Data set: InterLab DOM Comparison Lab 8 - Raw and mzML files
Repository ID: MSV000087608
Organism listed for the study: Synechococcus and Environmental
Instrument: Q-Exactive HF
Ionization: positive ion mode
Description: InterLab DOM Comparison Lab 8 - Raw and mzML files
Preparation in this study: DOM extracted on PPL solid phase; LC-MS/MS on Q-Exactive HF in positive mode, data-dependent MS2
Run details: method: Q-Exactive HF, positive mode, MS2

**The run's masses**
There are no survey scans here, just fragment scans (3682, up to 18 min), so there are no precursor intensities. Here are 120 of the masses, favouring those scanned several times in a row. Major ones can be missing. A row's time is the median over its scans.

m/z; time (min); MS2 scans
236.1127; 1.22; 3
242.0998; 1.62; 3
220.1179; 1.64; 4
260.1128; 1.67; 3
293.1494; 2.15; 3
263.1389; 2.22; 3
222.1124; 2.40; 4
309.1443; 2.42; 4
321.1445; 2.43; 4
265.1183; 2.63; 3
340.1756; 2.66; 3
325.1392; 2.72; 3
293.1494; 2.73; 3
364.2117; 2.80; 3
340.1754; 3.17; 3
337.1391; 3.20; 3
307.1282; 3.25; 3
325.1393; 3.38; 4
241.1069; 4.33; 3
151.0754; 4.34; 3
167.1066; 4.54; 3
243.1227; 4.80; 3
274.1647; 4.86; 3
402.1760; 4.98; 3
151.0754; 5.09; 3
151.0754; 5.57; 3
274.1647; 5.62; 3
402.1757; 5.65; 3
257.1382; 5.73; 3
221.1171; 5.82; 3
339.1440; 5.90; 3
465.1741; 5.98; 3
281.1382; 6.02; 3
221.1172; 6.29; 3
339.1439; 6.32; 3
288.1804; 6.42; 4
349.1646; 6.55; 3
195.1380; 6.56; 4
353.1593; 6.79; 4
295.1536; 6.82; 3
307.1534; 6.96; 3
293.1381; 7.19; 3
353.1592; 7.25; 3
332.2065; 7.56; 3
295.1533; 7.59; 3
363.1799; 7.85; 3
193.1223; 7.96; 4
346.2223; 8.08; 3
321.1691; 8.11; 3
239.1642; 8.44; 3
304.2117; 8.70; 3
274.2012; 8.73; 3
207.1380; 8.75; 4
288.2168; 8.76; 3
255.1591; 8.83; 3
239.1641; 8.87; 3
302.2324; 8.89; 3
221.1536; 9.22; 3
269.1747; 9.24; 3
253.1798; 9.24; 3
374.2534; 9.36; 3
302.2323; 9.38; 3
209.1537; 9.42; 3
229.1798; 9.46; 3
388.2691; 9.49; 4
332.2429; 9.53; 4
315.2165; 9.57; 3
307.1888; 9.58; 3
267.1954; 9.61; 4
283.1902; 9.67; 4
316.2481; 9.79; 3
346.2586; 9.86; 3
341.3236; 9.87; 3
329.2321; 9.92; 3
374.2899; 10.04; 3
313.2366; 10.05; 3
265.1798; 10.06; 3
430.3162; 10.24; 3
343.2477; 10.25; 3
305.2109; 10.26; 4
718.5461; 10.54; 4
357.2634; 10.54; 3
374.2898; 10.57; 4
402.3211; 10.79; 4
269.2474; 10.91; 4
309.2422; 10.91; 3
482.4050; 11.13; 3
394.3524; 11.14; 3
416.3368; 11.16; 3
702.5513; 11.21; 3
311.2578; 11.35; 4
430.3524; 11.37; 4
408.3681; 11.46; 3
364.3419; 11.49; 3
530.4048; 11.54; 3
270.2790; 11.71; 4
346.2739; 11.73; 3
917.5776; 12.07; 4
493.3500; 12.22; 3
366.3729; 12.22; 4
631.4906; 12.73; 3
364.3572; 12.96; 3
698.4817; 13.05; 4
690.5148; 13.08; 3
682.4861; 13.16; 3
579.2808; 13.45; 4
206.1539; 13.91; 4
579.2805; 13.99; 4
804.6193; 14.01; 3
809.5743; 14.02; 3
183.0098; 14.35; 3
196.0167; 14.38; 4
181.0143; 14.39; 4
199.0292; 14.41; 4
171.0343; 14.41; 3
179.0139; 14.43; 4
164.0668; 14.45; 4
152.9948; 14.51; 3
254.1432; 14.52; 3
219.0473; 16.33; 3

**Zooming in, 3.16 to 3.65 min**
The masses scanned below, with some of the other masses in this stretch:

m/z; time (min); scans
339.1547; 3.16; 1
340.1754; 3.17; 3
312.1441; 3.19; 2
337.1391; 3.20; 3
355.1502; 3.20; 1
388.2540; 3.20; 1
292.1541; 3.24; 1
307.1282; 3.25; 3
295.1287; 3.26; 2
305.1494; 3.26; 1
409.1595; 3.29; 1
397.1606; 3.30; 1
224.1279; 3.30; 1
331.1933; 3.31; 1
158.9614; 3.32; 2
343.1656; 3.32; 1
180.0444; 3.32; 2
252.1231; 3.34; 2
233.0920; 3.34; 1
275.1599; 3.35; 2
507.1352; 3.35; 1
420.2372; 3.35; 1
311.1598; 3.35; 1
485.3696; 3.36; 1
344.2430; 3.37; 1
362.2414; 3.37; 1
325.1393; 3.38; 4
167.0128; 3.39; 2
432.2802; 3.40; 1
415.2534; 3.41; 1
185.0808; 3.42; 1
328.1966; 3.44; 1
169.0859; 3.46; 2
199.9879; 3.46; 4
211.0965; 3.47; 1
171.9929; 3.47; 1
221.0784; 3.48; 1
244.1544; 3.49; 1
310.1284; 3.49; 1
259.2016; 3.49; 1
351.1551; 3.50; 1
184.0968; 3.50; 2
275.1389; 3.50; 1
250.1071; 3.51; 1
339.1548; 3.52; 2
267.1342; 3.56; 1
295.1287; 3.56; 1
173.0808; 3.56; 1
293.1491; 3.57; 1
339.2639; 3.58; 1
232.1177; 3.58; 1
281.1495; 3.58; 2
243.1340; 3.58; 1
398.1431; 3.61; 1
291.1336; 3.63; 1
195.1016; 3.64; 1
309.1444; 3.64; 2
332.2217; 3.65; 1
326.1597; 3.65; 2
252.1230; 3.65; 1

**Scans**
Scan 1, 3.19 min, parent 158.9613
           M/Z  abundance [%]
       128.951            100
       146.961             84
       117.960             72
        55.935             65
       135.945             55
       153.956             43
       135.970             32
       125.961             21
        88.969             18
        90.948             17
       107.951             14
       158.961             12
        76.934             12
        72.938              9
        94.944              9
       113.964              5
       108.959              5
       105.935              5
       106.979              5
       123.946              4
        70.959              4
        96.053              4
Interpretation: Reads as salt cluster ion. Estimated probability 0.80.

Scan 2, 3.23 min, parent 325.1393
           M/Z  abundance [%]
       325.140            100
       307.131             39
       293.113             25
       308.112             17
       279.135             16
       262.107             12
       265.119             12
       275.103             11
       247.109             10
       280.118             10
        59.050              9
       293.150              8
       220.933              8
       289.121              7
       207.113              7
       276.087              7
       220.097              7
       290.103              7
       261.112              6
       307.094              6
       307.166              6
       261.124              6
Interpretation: Composition C15H21N2O6+; not identified further. A better scan would help confirm this. Estimated probability 0.98.
Assigned peaks: 59.050 C3H7O+; 207.113 C11H15N2O2+; 220.097 C12H14NO3+; 247.109 C13H15N2O3+ (loss of C2H6O3); 261.124 C14H17N2O3+ (loss of CH2O2 + H2O); 262.107 C14H16NO4+ (loss of CH5NO2); 265.119 C13H17N2O4+ (loss of C2H4O2); 275.103 C14H15N2O4+; 276.087 C14H14NO5+; 279.135 C14H19N2O4+ (loss of CH2O2); 280.118 C14H18NO5+ (loss of CH3NO); 290.103 C15H16NO5+ (loss of H2O + NH3); 293.113 C14H17N2O5+ (loss of CH4O); 325.140 precursor

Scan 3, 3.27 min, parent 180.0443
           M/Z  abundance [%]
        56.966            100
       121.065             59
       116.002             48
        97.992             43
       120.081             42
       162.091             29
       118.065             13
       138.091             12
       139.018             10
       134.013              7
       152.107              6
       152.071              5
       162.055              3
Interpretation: Probably not a sample metabolite as such: calcium adduct ion, CaC6H10N3O+. Estimated probability 0.77.

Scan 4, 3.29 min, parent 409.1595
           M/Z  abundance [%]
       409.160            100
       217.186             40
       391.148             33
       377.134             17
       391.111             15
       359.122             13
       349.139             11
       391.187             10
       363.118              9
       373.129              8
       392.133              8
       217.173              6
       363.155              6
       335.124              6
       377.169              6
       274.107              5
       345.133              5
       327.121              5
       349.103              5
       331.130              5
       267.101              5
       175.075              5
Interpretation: Losses from the precursor: NH3 to 392.133, CH4O to 377.134, C2H6O to 363.118, C2H4O2 to 349.139. No confident formula. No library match.

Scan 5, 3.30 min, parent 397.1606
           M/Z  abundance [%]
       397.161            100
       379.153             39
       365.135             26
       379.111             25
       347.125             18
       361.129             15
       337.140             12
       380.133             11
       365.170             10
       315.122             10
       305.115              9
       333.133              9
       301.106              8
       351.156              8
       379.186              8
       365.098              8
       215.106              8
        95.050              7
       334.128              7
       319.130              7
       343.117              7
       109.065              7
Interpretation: Losses from the precursor: CH4O to 365.135, CH2O2 to 351.156, C2H4O2 to 337.140. Fragments with one fitting formula: 109.065 C7H9O+, 95.050 C6H7O+. No confident formula. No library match.

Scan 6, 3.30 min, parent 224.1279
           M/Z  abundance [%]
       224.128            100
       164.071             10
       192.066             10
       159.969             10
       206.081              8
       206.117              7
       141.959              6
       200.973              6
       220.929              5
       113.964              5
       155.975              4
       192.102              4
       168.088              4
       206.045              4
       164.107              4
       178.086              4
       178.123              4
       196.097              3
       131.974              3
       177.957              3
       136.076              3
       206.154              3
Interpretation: Composition C12H18NO3+; not identified further.

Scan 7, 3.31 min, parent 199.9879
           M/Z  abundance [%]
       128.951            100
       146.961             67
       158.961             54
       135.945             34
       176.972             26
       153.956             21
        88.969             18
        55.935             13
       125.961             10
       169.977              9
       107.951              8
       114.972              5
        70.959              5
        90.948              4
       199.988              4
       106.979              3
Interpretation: Reads as inorganic or metal-containing ion. Estimated probability 0.80.

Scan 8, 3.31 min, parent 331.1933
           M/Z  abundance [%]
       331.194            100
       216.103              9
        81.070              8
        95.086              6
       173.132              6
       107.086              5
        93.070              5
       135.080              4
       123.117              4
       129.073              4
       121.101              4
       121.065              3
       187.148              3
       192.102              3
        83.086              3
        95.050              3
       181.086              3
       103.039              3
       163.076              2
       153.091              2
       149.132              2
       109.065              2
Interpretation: Fragments with one fitting formula: 173.132 C13H17+, 149.132 C11H17+, 123.117 C9H15+, 121.101 C9H13+, 121.065 C8H9O+, 109.065 C7H9O+, 107.086 C8H11+, 103.039 C4H7O3+, 95.086 C7H11+, 95.050 C6H7O+, 93.070 C7H9+, 83.086 C6H11+, 81.070 C6H9+. No confident formula. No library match.

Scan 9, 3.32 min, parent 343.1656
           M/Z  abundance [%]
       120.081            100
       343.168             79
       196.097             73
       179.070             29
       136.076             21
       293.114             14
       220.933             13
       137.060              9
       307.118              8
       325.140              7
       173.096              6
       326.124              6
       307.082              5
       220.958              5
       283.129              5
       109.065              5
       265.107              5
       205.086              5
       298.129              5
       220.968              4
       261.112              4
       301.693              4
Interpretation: Best ion formula, uncertain: C19H23N2O4+. Estimated probability 0.61.
Assigned peaks: 109.065 C7H9O+; 120.081 C8H10N+; 136.076 C8H10NO+; 137.060 C8H9O2+; 173.096 C12H13O+; 179.070 C10H11O3+; 196.097 C10H14NO3+; 205.086 C12H13O3+; 261.112 C15H17O4+ (loss of C4H6N2); 343.168 precursor

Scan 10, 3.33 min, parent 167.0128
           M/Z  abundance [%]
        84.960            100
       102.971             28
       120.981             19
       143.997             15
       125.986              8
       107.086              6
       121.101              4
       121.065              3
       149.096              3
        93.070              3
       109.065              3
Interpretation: Reads as inorganic or metal-containing ion. Estimated probability 0.80.

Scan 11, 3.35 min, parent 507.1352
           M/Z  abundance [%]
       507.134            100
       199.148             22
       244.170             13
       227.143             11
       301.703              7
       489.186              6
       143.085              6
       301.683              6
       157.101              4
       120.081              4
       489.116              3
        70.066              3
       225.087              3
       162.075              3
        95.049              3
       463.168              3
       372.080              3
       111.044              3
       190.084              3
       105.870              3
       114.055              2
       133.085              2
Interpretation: Fragments with one fitting formula: 157.101 C12H13+, 143.085 C11H11+, 120.081 C8H10N+, 114.055 C5H8NO2+, 111.044 C6H7O2+, 95.049 C6H7O+, 70.066 C4H8N+. Possible markers: 120.081 (phenylalanine immonium), 70.066 (proline immonium). No confident formula. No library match.

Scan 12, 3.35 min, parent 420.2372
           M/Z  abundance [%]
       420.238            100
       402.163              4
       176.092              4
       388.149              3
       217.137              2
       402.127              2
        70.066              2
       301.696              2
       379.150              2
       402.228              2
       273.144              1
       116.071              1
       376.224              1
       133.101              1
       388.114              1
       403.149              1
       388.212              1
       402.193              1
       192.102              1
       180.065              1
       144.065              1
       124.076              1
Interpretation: Losses from the precursor: H2O to 402.228, CH4O to 388.212. Fragments with one fitting formula: 133.101 C10H13+, 124.076 C7H10NO+, 116.071 C5H10NO2+. No confident formula. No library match.

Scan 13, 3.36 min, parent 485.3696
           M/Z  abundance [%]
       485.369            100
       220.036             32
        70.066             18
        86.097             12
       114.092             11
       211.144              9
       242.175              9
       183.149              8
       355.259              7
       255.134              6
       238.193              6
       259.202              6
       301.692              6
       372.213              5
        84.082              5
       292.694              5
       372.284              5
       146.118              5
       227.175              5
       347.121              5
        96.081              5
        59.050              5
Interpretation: Likely formula C25H48N4O5 ([M+H]+, ion C25H49N4O5+). Estimated probability 0.89. Class: Carboxylic acids and derivatives. A better scan would help confirm this.
Possible structures for C25H48N4O5 [M+H]+ (probability): COC(=O)CCCCCNC(=O)CCCCCNC(=O)CCCCCNC(=O)CCCCCN (in silico) 0.17; not listed 0.83
Assigned peaks: 59.050 C3H7O+; 70.066 C4H8N+; 84.082 C5H10N+; 86.097 C5H12N+; 96.081 C6H10N+; 114.092 C6H12NO+; 146.118 C7H16NO2+; 183.149 C10H19N2O+; 211.144 C11H19N2O2+; 227.175 C12H23N2O2+; 242.175 C13H24NO3+; 255.134 C12H19N2O4+; 259.202 C13H27N2O3+; 355.259 C19H35N2O4+; 485.369 precursor

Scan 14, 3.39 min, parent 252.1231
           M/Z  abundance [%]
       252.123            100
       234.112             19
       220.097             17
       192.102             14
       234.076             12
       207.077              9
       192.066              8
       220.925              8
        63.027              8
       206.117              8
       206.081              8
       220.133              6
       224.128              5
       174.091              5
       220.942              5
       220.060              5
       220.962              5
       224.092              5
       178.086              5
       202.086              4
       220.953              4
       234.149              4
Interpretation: Likely formula C13H17NO4 ([M+H]+, ion C13H18NO4+). Estimated probability 0.86.
Assigned peaks: 174.091 C11H12NO+ (loss of C2H6O3); 178.086 C10H12NO2+ (loss of C3H6O2); 192.066 C10H10NO3+ (loss of C3H8O); 192.102 C11H14NO2+ (loss of C2H4O2); 202.086 C12H12NO2+; 206.081 C11H12NO3+ (loss of C2H6O); 206.117 C12H16NO2+ (loss of CH2O2); 220.097 C12H14NO3+ (loss of CH4O); 224.092 C11H14NO4+ (loss of C2H4); 224.128 C12H18NO3+ (loss of CO); 252.123 precursor

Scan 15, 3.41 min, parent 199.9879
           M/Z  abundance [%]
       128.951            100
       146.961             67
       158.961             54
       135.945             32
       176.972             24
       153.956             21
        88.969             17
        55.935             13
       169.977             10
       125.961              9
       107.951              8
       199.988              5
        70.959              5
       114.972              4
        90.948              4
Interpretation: Reads as inorganic or metal-containing ion. Estimated probability 0.80.

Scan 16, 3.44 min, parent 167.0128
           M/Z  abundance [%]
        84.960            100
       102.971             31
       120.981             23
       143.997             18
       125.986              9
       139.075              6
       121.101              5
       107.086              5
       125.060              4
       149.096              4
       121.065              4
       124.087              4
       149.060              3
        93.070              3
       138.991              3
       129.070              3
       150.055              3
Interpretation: Reads as inorganic or metal-containing ion. Estimated probability 0.80.

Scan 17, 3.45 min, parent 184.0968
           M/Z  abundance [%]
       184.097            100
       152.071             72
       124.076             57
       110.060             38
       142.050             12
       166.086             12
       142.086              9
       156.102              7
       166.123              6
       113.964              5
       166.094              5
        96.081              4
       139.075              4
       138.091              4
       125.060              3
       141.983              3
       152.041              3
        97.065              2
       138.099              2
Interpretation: Composition C9H14NO3+; not identified further. Estimated probability 1.00.
Assigned peaks: 96.081 C6H10N+ (loss of C3H4O3); 110.060 C6H8NO+ (loss of C3H6O2); 124.076 C7H10NO+ (loss of C2H4O2); 125.060 C7H9O2+ (loss of C2H5NO); 138.091 C8H12NO+ (loss of CH2O2); 139.075 C8H11O2+ (loss of CH3NO); 142.050 C6H8NO3+ (loss of C3H6); 142.086 C7H12NO2+ (loss of C2H2O); 152.071 C8H10NO2+ (loss of CH4O); 156.102 C8H14NO2+ (loss of CO); 166.086 C9H12NO2+ (loss of H2O); 184.097 precursor

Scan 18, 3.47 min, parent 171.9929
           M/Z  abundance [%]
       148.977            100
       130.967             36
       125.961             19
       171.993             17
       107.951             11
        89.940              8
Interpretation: Reads as inorganic or metal-containing ion. Estimated probability 0.80.

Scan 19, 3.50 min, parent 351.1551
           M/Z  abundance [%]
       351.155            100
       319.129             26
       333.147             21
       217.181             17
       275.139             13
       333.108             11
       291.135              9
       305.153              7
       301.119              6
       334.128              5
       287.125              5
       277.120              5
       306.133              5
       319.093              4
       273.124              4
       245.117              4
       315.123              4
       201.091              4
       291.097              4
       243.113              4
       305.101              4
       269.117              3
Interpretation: Composition C17H23N2O6+; not identified further. Estimated probability 1.00.
Assigned peaks: 201.091 C13H13O2+; 243.113 C14H15N2O2+; 245.117 C15H17O3+; 273.124 C15H17N2O3+ (loss of C2H6O3); 275.139 C15H19N2O3+ (loss of C2H4O3); 277.120 C14H17N2O4+ (loss of C3H6O2); 291.097 C14H15N2O5+ (loss of C3H8O); 291.135 C15H19N2O4+ (loss of C2H4O2); 301.119 C16H17N2O4+; 319.129 C16H19N2O5+ (loss of CH4O); 351.155 precursor

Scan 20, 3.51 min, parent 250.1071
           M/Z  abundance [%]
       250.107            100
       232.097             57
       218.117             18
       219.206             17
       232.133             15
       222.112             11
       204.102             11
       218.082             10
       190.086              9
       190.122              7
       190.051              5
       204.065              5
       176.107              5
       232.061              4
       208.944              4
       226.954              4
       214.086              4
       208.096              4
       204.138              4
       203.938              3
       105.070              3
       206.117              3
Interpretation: Best ion formula, uncertain: C13H16NO4+. May be an in-source fragment. Estimated probability 0.58.
Assigned peaks: 105.070 C8H9+; 176.107 C11H14NO+ (loss of C2H2O3); 190.051 C10H8NO3+ (loss of C3H8O); 190.086 C11H12NO2+ (loss of C2H4O2); 204.065 C11H10NO3+ (loss of C2H6O); 204.102 C12H14NO2+ (loss of CH2O2); 214.086 C13H12NO2+ (loss of 2 H2O); 218.082 C12H12NO3+ (loss of CH4O); 222.112 C12H16NO3+ (loss of CO); 232.097 C13H14NO3+ (loss of H2O); 250.107 precursor

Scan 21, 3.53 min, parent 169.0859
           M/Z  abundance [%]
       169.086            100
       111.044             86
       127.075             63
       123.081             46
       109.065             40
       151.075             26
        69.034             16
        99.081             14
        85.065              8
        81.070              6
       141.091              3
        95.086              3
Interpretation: Composition C9H13O3+; not identified further. Estimated probability 1.00.
Possible structures for C9H12O3 [M+H]+ (probability): 3-methyl-2-(3-oxobutyl)-2H-furan-5-one, CC(=O)CCC1OC(=O)C=C1C 0.12; Epoxyoxophorone, CC1(C)CC(=O)C2OC2(C)C1=O 0.04; 2-(3-oxobutyl)cyclopentane-1,3-dione, CC(=O)CCC1C(=O)CCC1=O 0.03; CC(=O)CCC1=C(C)COC1=O (in silico) 0.03; not listed 0.78
Assigned peaks: 69.034 C4H5O+; 81.070 C6H9+ (loss of C3H4O3); 85.065 C5H9O+ (loss of C4H4O2); 99.081 C6H11O+ (loss of C3H2O2); 109.065 C7H9O+ (loss of C2H4O2); 111.044 C6H7O2+ (loss of C3H6O); 123.081 C8H11O+ (loss of CH2O2); 127.075 C7H11O2+ (loss of C2H2O); 151.075 C9H11O2+ (loss of H2O); 169.086 precursor

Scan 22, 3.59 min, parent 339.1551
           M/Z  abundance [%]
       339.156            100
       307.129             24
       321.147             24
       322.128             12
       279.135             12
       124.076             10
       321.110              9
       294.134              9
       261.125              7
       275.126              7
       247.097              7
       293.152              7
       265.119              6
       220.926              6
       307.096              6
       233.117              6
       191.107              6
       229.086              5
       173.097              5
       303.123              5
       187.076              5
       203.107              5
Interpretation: Best ion formula, uncertain: C16H23N2O6+. Estimated probability 0.65.
Assigned peaks: 124.076 C7H10NO+; 173.097 C12H13O+; 187.076 C12H11O2+; 191.107 C12H15O2+; 203.107 C13H15O2+; 229.086 C14H13O3+; 233.117 C14H17O3+; 247.097 C14H15O4+ (loss of C2H8N2O2); 265.119 C13H17N2O4+ (loss of C3H6O2); 279.135 C14H19N2O4+ (loss of C2H4O2); 294.134 C15H20NO5+ (loss of CH3NO); 307.129 C15H19N2O5+ (loss of CH4O); 339.156 precursor

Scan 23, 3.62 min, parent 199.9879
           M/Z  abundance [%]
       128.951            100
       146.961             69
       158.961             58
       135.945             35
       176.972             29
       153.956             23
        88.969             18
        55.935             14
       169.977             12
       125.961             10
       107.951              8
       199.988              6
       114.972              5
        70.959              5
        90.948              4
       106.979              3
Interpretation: Reads as inorganic or metal-containing ion. Estimated probability 0.80.

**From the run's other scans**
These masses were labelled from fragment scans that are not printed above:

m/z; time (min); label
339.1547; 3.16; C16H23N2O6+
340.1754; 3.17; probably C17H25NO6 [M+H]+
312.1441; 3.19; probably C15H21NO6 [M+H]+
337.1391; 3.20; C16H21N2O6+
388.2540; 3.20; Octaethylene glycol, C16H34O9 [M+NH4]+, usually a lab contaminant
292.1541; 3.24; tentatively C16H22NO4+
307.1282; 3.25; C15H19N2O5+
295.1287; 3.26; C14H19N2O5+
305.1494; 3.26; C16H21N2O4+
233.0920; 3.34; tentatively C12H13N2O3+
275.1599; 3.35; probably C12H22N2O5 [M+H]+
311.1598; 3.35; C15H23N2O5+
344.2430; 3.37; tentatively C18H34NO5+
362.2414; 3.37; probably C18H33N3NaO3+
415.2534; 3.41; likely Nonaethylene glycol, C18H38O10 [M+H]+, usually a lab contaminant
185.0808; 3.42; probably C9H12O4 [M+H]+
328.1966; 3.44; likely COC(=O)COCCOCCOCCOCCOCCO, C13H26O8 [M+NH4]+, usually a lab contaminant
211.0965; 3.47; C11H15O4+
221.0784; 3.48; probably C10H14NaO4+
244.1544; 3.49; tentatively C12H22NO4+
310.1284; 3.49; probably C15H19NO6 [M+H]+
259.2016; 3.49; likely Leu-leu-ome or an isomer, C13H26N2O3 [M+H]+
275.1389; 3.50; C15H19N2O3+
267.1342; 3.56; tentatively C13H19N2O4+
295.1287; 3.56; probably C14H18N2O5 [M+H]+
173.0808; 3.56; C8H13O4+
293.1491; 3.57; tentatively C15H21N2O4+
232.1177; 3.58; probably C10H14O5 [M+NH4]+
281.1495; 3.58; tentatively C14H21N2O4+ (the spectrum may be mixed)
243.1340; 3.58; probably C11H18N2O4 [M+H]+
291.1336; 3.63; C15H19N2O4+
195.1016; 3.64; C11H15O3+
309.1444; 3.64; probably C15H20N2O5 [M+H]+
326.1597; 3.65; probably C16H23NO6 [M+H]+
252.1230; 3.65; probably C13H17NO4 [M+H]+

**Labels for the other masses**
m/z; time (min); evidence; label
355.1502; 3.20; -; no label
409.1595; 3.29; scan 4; no label
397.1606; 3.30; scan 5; no label
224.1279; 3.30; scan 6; probably C12H18NO3+
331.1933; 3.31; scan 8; no label
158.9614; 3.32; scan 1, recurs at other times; probably a salt cluster ion (perhaps background, or a peak's tail)
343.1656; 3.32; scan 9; tentatively C19H23N2O4+
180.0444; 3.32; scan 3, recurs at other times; probably a calcium adduct ion (perhaps background, or a peak's tail)
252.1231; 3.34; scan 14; probably C13H17NO4 [M+H]+
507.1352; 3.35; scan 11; no label
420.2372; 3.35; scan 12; no label
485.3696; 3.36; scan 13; probably C25H48N4O5 [M+H]+
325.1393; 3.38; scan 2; probably C15H21N2O6+
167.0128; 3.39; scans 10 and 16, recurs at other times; probably an inorganic or metal-containing ion (perhaps background, or a peak's tail)
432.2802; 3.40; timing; probably [M+NH4]+ of the molecule that gives 415.2534 (likely Nonaethylene glycol), usually a lab contaminant
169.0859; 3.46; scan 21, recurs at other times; C9H13O3+ (perhaps background, or a peak's tail)
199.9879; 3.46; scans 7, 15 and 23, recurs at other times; probably an inorganic or metal-containing ion (perhaps background, or a peak's tail)
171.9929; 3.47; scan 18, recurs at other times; probably an inorganic or metal-containing ion (perhaps background, or a peak's tail)
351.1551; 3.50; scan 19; C17H23N2O6+
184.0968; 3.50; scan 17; C9H14NO3+
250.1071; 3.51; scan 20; tentatively C13H16NO4+
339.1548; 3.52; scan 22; tentatively C16H23N2O6+
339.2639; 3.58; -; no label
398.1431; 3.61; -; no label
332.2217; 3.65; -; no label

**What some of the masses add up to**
- At 3.41 min, 2 masses probably come from one molecule, likely Nonaethylene glycol (C18H38O10), usually a lab contaminant: 415.2534 [M+H]+ and 432.2802 [M+NH4]+.